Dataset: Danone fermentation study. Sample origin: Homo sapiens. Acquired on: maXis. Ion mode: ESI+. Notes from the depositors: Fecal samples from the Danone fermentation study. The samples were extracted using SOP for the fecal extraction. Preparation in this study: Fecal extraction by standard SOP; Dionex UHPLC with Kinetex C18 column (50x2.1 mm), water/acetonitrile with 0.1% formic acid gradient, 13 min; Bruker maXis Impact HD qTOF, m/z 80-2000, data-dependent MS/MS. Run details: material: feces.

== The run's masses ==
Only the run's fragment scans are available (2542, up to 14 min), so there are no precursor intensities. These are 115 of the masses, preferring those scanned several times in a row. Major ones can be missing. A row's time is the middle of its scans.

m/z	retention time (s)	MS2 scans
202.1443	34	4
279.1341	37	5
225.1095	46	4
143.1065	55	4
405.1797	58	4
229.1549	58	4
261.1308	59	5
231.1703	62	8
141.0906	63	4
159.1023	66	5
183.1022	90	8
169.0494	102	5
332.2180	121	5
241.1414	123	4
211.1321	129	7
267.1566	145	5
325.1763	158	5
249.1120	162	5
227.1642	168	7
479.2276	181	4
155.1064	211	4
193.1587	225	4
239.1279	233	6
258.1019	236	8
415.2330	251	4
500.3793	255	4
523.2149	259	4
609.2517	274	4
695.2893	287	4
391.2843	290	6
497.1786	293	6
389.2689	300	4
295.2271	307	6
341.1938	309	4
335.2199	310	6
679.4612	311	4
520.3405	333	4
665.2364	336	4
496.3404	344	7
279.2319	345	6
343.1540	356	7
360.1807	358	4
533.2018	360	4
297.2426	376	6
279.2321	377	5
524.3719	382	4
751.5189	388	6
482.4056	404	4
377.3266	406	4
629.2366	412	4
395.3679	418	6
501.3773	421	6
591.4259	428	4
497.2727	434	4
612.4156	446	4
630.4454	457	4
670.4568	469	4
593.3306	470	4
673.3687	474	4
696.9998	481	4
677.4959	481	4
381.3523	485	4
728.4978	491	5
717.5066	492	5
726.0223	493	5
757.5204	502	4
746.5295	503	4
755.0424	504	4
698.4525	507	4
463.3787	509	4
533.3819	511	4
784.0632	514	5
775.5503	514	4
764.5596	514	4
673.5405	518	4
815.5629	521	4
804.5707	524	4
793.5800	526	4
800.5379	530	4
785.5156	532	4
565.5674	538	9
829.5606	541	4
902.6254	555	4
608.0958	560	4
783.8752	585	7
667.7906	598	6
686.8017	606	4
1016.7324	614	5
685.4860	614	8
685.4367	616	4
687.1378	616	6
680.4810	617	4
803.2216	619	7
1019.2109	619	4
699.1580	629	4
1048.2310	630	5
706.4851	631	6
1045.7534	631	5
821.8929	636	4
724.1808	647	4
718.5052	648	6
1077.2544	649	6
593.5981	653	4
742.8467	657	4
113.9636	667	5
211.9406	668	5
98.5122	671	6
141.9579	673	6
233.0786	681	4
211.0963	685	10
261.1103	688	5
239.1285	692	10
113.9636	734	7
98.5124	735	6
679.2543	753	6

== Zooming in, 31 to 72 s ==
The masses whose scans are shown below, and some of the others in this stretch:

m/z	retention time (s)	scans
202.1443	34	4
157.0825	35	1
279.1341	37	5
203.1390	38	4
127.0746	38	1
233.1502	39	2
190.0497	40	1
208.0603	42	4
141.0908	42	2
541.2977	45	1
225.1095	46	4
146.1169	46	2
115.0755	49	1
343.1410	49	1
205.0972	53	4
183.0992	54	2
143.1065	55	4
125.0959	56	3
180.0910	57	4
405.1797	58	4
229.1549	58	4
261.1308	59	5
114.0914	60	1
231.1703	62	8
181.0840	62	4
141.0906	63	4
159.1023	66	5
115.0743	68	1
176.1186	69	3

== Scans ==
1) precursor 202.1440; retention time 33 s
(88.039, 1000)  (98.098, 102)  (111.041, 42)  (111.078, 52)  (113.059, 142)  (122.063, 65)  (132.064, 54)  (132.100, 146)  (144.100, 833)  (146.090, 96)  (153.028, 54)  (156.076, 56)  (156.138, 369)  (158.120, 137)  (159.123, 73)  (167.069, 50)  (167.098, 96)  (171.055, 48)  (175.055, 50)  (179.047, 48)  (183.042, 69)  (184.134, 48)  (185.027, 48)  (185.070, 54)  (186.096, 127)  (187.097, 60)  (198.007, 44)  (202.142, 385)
Likely formula C10H19NO3 ([M+H]+, ion C10H20NO3+).
Assigned peaks:
  m/z 202.142 precursor
  m/z 156.138 C9H18NO+ (loss of CH2O2)
  m/z 113.059 C6H9O2+ (loss of C4H11NO)
  m/z 88.039 C3H6NO2+

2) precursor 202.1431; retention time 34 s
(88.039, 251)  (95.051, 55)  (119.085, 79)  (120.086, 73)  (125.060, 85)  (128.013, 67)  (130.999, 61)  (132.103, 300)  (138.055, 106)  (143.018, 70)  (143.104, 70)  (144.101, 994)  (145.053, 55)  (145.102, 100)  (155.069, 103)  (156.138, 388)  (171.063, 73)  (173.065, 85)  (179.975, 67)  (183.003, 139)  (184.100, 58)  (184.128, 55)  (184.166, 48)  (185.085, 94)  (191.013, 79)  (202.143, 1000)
Composition C10H20NO3+; not identified further.
Assigned peaks:
  m/z 202.143 precursor
  m/z 156.138 C9H18NO+ (loss of CH2O2)
  m/z 144.101 C7H14NO2+ (loss of C3H6O)
  m/z 125.060 C7H9O2+
  m/z 119.085 C9H11+
  m/z 88.039 C3H6NO2+

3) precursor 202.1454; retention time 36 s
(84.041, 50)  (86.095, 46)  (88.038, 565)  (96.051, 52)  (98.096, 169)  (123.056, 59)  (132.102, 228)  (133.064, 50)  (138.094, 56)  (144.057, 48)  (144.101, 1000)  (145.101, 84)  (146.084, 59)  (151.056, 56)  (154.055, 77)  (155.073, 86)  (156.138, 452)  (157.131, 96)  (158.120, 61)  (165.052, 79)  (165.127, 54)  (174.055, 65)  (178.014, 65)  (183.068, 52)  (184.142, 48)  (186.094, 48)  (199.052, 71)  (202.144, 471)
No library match. No confident formula. Small ions: 145.101 C11H13+, 132.102 C6H14NO2+, 98.096 C6H12N+.

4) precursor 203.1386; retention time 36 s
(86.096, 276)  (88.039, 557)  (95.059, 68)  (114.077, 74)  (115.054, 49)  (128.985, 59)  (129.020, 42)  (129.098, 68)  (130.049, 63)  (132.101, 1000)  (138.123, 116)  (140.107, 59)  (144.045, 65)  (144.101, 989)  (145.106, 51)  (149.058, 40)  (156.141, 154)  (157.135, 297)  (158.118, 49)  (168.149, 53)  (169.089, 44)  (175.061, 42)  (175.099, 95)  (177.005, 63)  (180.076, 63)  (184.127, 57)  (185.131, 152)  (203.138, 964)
Likely formula C9H18N2O3 ([M+H]+, ion C9H19N2O3+).
Structure candidates for C9H18N2O3 [M+H]+, most likely first:
  4-amino-4-oxo-2-(pentylamino)butanoic acid, CCCCCNC(CC(N)=O)C(=O)O (38%)
  Ala-Ile, CCC(C)C(NC(=O)C(C)N)C(=O)O (7%)
  Ala-Leu, CC(C)CC(NC(=O)C(C)N)C(=O)O (5%)
  other (50%)
Assigned peaks:
  m/z 203.138 precursor
  m/z 158.118 C8H16NO2+ (loss of CH3NO)
  m/z 144.101 C7H14NO2+ (loss of C2H5NO)
  m/z 140.107 C8H14NO+ (loss of CH5NO2)
  m/z 88.039 C3H6NO2+
  m/z 86.096 C5H12N+

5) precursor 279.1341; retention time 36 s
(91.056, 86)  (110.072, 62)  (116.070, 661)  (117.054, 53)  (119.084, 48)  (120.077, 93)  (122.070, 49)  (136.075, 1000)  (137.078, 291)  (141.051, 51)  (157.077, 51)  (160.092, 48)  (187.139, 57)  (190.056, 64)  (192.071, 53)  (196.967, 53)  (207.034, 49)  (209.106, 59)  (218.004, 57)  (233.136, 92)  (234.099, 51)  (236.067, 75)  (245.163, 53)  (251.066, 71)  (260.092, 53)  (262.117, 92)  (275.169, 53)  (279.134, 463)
Tentatively tyrosyl-proline, NC(Cc1ccc(O)cc1)C(=O)N1CCCC1C(=O)O or a related isomer (C14H18N2O4, [M+H]+). Class: Carboxylic acids and derivatives.
Structure candidates for C14H18N2O4 [M+H]+, most likely first:
  tyrosyl-proline, NC(Cc1ccc(O)cc1)C(=O)N1CCCC1C(=O)O (22%)
  other (78%)
Assigned peaks:
  m/z 279.134 precursor
  m/z 157.077 C10H9N2+
  m/z 136.075 C8H10NO+
  m/z 117.054 C5H9O3+
  m/z 116.070 C5H10NO2+

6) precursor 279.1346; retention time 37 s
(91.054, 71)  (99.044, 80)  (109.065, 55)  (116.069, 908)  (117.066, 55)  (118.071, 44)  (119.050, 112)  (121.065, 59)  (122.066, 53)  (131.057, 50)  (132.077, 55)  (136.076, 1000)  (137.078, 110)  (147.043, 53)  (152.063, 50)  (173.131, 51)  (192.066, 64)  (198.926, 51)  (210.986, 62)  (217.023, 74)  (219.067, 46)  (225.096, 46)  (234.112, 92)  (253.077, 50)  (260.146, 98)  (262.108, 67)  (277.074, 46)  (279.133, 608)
[M+H]+ of C14H18N2O4; probably tyrosyl-proline, NC(Cc1ccc(O)cc1)C(=O)N1CCCC1C(=O)O or a near isomer.
Assigned peaks:
  m/z 279.133 precursor
  m/z 262.108 C14H16NO4+ (loss of NH3)
  m/z 234.112 C13H16NO3+ (loss of CH3NO)
  m/z 173.131 C13H17+
  m/z 136.076 C8H10NO+
  m/z 121.065 C8H9O+
  m/z 119.050 C8H7O+
  m/z 117.066 C4H9N2O2+
  m/z 109.065 C7H9O+
  m/z 99.044 C5H7O2+
  m/z 91.054 C7H7+

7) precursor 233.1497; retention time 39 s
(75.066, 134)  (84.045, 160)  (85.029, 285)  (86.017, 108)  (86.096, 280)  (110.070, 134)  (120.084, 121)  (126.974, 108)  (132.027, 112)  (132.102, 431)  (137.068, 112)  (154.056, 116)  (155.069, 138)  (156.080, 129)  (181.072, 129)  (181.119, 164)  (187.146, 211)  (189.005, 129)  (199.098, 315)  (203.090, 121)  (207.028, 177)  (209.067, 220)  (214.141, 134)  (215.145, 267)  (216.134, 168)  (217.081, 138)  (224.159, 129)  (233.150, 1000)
Composition C10H21N2O4+; not identified further.

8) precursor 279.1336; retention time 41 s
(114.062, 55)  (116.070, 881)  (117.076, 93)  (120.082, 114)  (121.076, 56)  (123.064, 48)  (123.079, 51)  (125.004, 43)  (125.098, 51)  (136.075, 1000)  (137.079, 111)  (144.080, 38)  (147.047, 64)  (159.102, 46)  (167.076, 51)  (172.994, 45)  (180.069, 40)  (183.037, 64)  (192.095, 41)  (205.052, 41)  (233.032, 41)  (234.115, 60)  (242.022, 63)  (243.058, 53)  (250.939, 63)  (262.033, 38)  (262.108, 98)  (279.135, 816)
Tentatively tyrosyl-proline, NC(Cc1ccc(O)cc1)C(=O)N1CCCC1C(=O)O or a related isomer (C14H18N2O4, [M+H]+). Class: Carboxylic acids and derivatives.
Assigned peaks:
  m/z 279.135 precursor
  m/z 262.108 C14H16NO4+ (loss of NH3)
  m/z 136.075 C8H10NO+
  m/z 121.076 C7H9N2+
  m/z 120.082 C8H10N+
  m/z 116.070 C5H10NO2+

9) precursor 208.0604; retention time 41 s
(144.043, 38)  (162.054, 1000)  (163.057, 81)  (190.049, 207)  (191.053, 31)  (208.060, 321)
Likely formula C10H9NO4 ([M+H]+, ion C10H10NO4+). A better scan would help confirm this.
Assigned peaks:
  m/z 208.060 precursor
  m/z 190.049 C10H8NO3+ (loss of H2O)
  m/z 162.054 C9H8NO2+ (loss of CH2O2)

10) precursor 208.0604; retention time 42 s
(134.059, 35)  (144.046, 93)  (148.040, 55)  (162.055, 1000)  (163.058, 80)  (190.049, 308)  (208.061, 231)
Likely formula C10H9NO4 ([M+H]+, ion C10H10NO4+).
Structure candidates for C10H9NO4 [M+H]+, most likely first:
  2-(6-hydroxy-2-oxo-1,3-dihydroindol-3-yl)acetic acid, O=C(O)CC1C(=O)Nc2cc(O)ccc21 (8%)
  2-(7-hydroxy-2-oxo-1,3-dihydroindol-3-yl)acetic acid, O=C(O)CC1C(=O)Nc2c(O)cccc21 (7%)
  2-(5-hydroxy-2-oxo-1,3-dihydroindol-3-yl)acetic acid, O=C(O)CC1C(=O)Nc2ccc(O)cc21 (in silico) (5%)
  other (80%)
Assigned peaks:
  m/z 208.061 precursor
  m/z 190.049 C10H8NO3+ (loss of H2O)
  m/z 162.055 C9H8NO2+ (loss of CH2O2)
  m/z 148.040 C8H6NO2+ (loss of C2H4O2)

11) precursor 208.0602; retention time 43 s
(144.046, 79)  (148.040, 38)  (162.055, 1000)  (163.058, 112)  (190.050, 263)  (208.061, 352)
Likely formula C10H9NO4 ([M+H]+, ion C10H10NO4+). A better scan would help confirm this.
Assigned peaks:
  m/z 208.061 precursor
  m/z 190.050 C10H8NO3+ (loss of H2O)
  m/z 162.055 C9H8NO2+ (loss of CH2O2)

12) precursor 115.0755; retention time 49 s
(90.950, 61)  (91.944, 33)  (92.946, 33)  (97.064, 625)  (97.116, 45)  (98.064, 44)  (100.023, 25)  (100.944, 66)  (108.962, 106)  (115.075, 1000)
Likely formula C6H10O2 ([M+H]+, ion C6H11O2+).
Structure candidates for C6H10O2 [M+H]+, most likely first:
  Caprolactone, O=C1CCCCCO1 (31%)
  5-Hexanolide, CC1CCCC(=O)O1 (4%)
  Hexane-2,5-dione, CC(=O)CCC(C)=O (4%)
  Gamma-Caprolactone, CCC1CCC(=O)O1 (3%)
  other (58%)
Assigned peaks:
  m/z 115.075 precursor
  m/z 97.064 C6H9O+ (loss of H2O)

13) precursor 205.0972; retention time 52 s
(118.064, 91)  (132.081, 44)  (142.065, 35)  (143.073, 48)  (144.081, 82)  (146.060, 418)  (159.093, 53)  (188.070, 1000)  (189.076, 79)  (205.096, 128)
Tryptophan, C11H12N2O2, [M+H]+, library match (level 2). SMILES NC(Cc1c[nH]c2ccccc12)C(=O)O Could also be O=C(O)CNCc1c[nH]c2ccccc12.
Assigned peaks:
  m/z 205.096 precursor
  m/z 188.070 C11H10NO2+ (loss of NH3)
  m/z 146.060 C9H8NO+ (loss of C2H5NO)
  m/z 144.081 C10H10N+ (loss of CH3NO2)
  m/z 142.065 C10H8N+ (loss of CH5NO2)
  m/z 132.081 C9H10N+ (loss of C2H3NO2)

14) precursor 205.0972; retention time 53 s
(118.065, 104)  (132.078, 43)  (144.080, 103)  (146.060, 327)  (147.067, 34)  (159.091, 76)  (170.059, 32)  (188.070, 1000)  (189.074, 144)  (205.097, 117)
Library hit: Tryptophan; C11H12N2O2; [M+H]+; NC(Cc1c[nH]c2ccccc12)C(=O)O. Ambiguous: O=C(O)CNCc1c[nH]c2ccccc12 fits too.
Assigned peaks:
  m/z 205.097 precursor
  m/z 188.070 C11H10NO2+ (loss of NH3)
  m/z 170.059 C11H8NO+ (loss of H2O + NH3)
  m/z 159.091 C10H11N2+ (loss of CH2O2)
  m/z 146.060 C9H8NO+ (loss of C2H5NO)
  m/z 118.065 C8H8N+ (loss of C3H5NO2)

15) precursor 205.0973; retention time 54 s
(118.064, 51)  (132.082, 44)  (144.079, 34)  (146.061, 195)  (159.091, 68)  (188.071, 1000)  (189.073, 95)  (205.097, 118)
C11H12N2O2, seen as [M+H]+. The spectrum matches Tryptophan, NC(Cc1c[nH]c2ccccc12)C(=O)O (MSI level 2). Could also be O=C(O)CNCc1c[nH]c2ccccc12.
Assigned peaks:
  m/z 205.097 precursor
  m/z 188.071 C11H10NO2+ (loss of NH3)
  m/z 159.091 C10H11N2+ (loss of CH2O2)
  m/z 146.061 C9H8NO+ (loss of C2H5NO)
  m/z 118.064 C8H8N+ (loss of C3H5NO2)

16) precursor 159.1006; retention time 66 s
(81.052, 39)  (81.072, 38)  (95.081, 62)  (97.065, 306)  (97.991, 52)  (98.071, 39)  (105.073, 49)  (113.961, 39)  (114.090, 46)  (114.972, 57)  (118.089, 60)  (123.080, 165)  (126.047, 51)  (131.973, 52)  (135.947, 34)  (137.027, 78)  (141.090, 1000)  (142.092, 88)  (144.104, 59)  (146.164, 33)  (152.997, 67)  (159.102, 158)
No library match. No confident formula. Losses from the precursor: H2O to 141.090, 2 H2O to 123.080. Small ions: 97.065 C6H9O+.

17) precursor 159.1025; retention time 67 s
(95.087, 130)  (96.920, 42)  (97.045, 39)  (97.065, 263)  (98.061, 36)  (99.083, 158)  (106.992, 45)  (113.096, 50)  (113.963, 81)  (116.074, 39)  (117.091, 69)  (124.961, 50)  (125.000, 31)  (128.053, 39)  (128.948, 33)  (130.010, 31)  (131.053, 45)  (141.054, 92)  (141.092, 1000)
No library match. No confident formula. Losses from the precursor: H2O to 141.092, CH2O2 + H2O to 95.087. Small ions: 141.092 C8H13O2+, 117.091 C6H13O2+, 113.096 C7H13O+, 97.065 C6H9O+.

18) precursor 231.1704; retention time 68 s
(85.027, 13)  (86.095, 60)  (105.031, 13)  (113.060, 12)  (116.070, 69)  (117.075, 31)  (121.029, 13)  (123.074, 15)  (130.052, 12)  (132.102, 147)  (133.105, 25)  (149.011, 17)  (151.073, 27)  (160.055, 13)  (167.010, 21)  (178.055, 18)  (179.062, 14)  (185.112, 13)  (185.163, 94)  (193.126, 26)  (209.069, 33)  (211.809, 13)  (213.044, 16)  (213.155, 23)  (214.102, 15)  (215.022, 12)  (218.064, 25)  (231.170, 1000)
Likely formula C11H22N2O3 ([M+H]+, ion C11H23N2O3+).

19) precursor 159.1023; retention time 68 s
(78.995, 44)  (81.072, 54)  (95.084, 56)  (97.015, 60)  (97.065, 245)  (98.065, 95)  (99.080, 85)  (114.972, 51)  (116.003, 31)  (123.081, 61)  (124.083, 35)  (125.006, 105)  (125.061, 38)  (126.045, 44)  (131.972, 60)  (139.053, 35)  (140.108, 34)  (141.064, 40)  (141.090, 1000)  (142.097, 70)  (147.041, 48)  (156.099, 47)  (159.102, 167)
Tentative composition C8H15O3+. A better scan would help confirm this.

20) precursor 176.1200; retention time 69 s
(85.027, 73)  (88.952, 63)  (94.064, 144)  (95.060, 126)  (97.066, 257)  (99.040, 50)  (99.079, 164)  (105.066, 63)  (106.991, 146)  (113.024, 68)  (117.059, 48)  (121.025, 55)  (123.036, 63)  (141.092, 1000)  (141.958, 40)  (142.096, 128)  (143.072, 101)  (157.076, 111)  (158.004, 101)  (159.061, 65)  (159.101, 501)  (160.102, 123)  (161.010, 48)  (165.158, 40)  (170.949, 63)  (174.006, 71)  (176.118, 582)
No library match. No confident formula.

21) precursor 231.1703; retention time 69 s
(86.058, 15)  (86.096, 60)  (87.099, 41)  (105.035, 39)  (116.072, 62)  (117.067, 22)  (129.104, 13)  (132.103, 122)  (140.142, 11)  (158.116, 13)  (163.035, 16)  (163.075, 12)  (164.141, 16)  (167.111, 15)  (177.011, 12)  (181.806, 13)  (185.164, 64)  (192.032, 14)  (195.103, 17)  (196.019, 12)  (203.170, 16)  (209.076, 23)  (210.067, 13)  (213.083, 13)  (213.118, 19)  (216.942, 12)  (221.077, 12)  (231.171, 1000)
Likely formula C11H22N2O3 ([M+H]+, ion C11H23N2O3+).

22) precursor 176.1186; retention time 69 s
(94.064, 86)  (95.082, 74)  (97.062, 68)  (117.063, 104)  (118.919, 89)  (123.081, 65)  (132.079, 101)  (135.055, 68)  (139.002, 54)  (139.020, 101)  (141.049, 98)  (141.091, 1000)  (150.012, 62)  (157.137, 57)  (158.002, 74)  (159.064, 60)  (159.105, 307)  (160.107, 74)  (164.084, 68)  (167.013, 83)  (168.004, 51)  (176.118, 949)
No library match. No confident formula. Small ions: 94.064 C6H8N+.

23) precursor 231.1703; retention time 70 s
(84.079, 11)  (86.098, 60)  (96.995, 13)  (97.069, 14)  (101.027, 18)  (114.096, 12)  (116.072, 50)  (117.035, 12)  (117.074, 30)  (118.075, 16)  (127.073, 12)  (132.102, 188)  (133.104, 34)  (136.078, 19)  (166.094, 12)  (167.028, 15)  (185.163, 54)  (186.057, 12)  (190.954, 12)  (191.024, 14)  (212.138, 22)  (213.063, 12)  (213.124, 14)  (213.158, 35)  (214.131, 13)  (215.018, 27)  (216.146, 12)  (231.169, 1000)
Likely formula C11H22N2O3 ([M+H]+, ion C11H23N2O3+).

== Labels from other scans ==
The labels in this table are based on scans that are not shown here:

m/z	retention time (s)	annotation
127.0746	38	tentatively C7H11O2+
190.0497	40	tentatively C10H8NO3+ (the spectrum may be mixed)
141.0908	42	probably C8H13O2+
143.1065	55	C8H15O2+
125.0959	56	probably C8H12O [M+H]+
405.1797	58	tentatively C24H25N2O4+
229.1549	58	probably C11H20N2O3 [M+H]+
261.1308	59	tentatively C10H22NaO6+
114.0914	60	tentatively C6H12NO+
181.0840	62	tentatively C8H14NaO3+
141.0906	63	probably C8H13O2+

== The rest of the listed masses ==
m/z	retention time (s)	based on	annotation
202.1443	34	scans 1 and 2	probably C10H19NO3 [M+H]+
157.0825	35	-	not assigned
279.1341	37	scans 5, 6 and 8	likely tyrosyl-proline or an isomer, C14H18N2O4 [M+H]+
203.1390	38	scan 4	probably C9H18N2O3 [M+H]+
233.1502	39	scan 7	probably C10H21N2O4+
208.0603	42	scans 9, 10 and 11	probably C10H9NO4 [M+H]+
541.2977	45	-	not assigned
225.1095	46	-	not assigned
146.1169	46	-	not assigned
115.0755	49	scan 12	probably C6H10O2 [M+H]+
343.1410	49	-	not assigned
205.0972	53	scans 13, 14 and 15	putatively Tryptophan or an isomer, C11H12N2O2 [M+H]+
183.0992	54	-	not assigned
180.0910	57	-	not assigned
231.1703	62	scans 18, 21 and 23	probably C11H22N2O3 [M+H]+
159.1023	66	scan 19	tentatively C8H15O3+
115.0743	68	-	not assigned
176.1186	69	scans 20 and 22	not assigned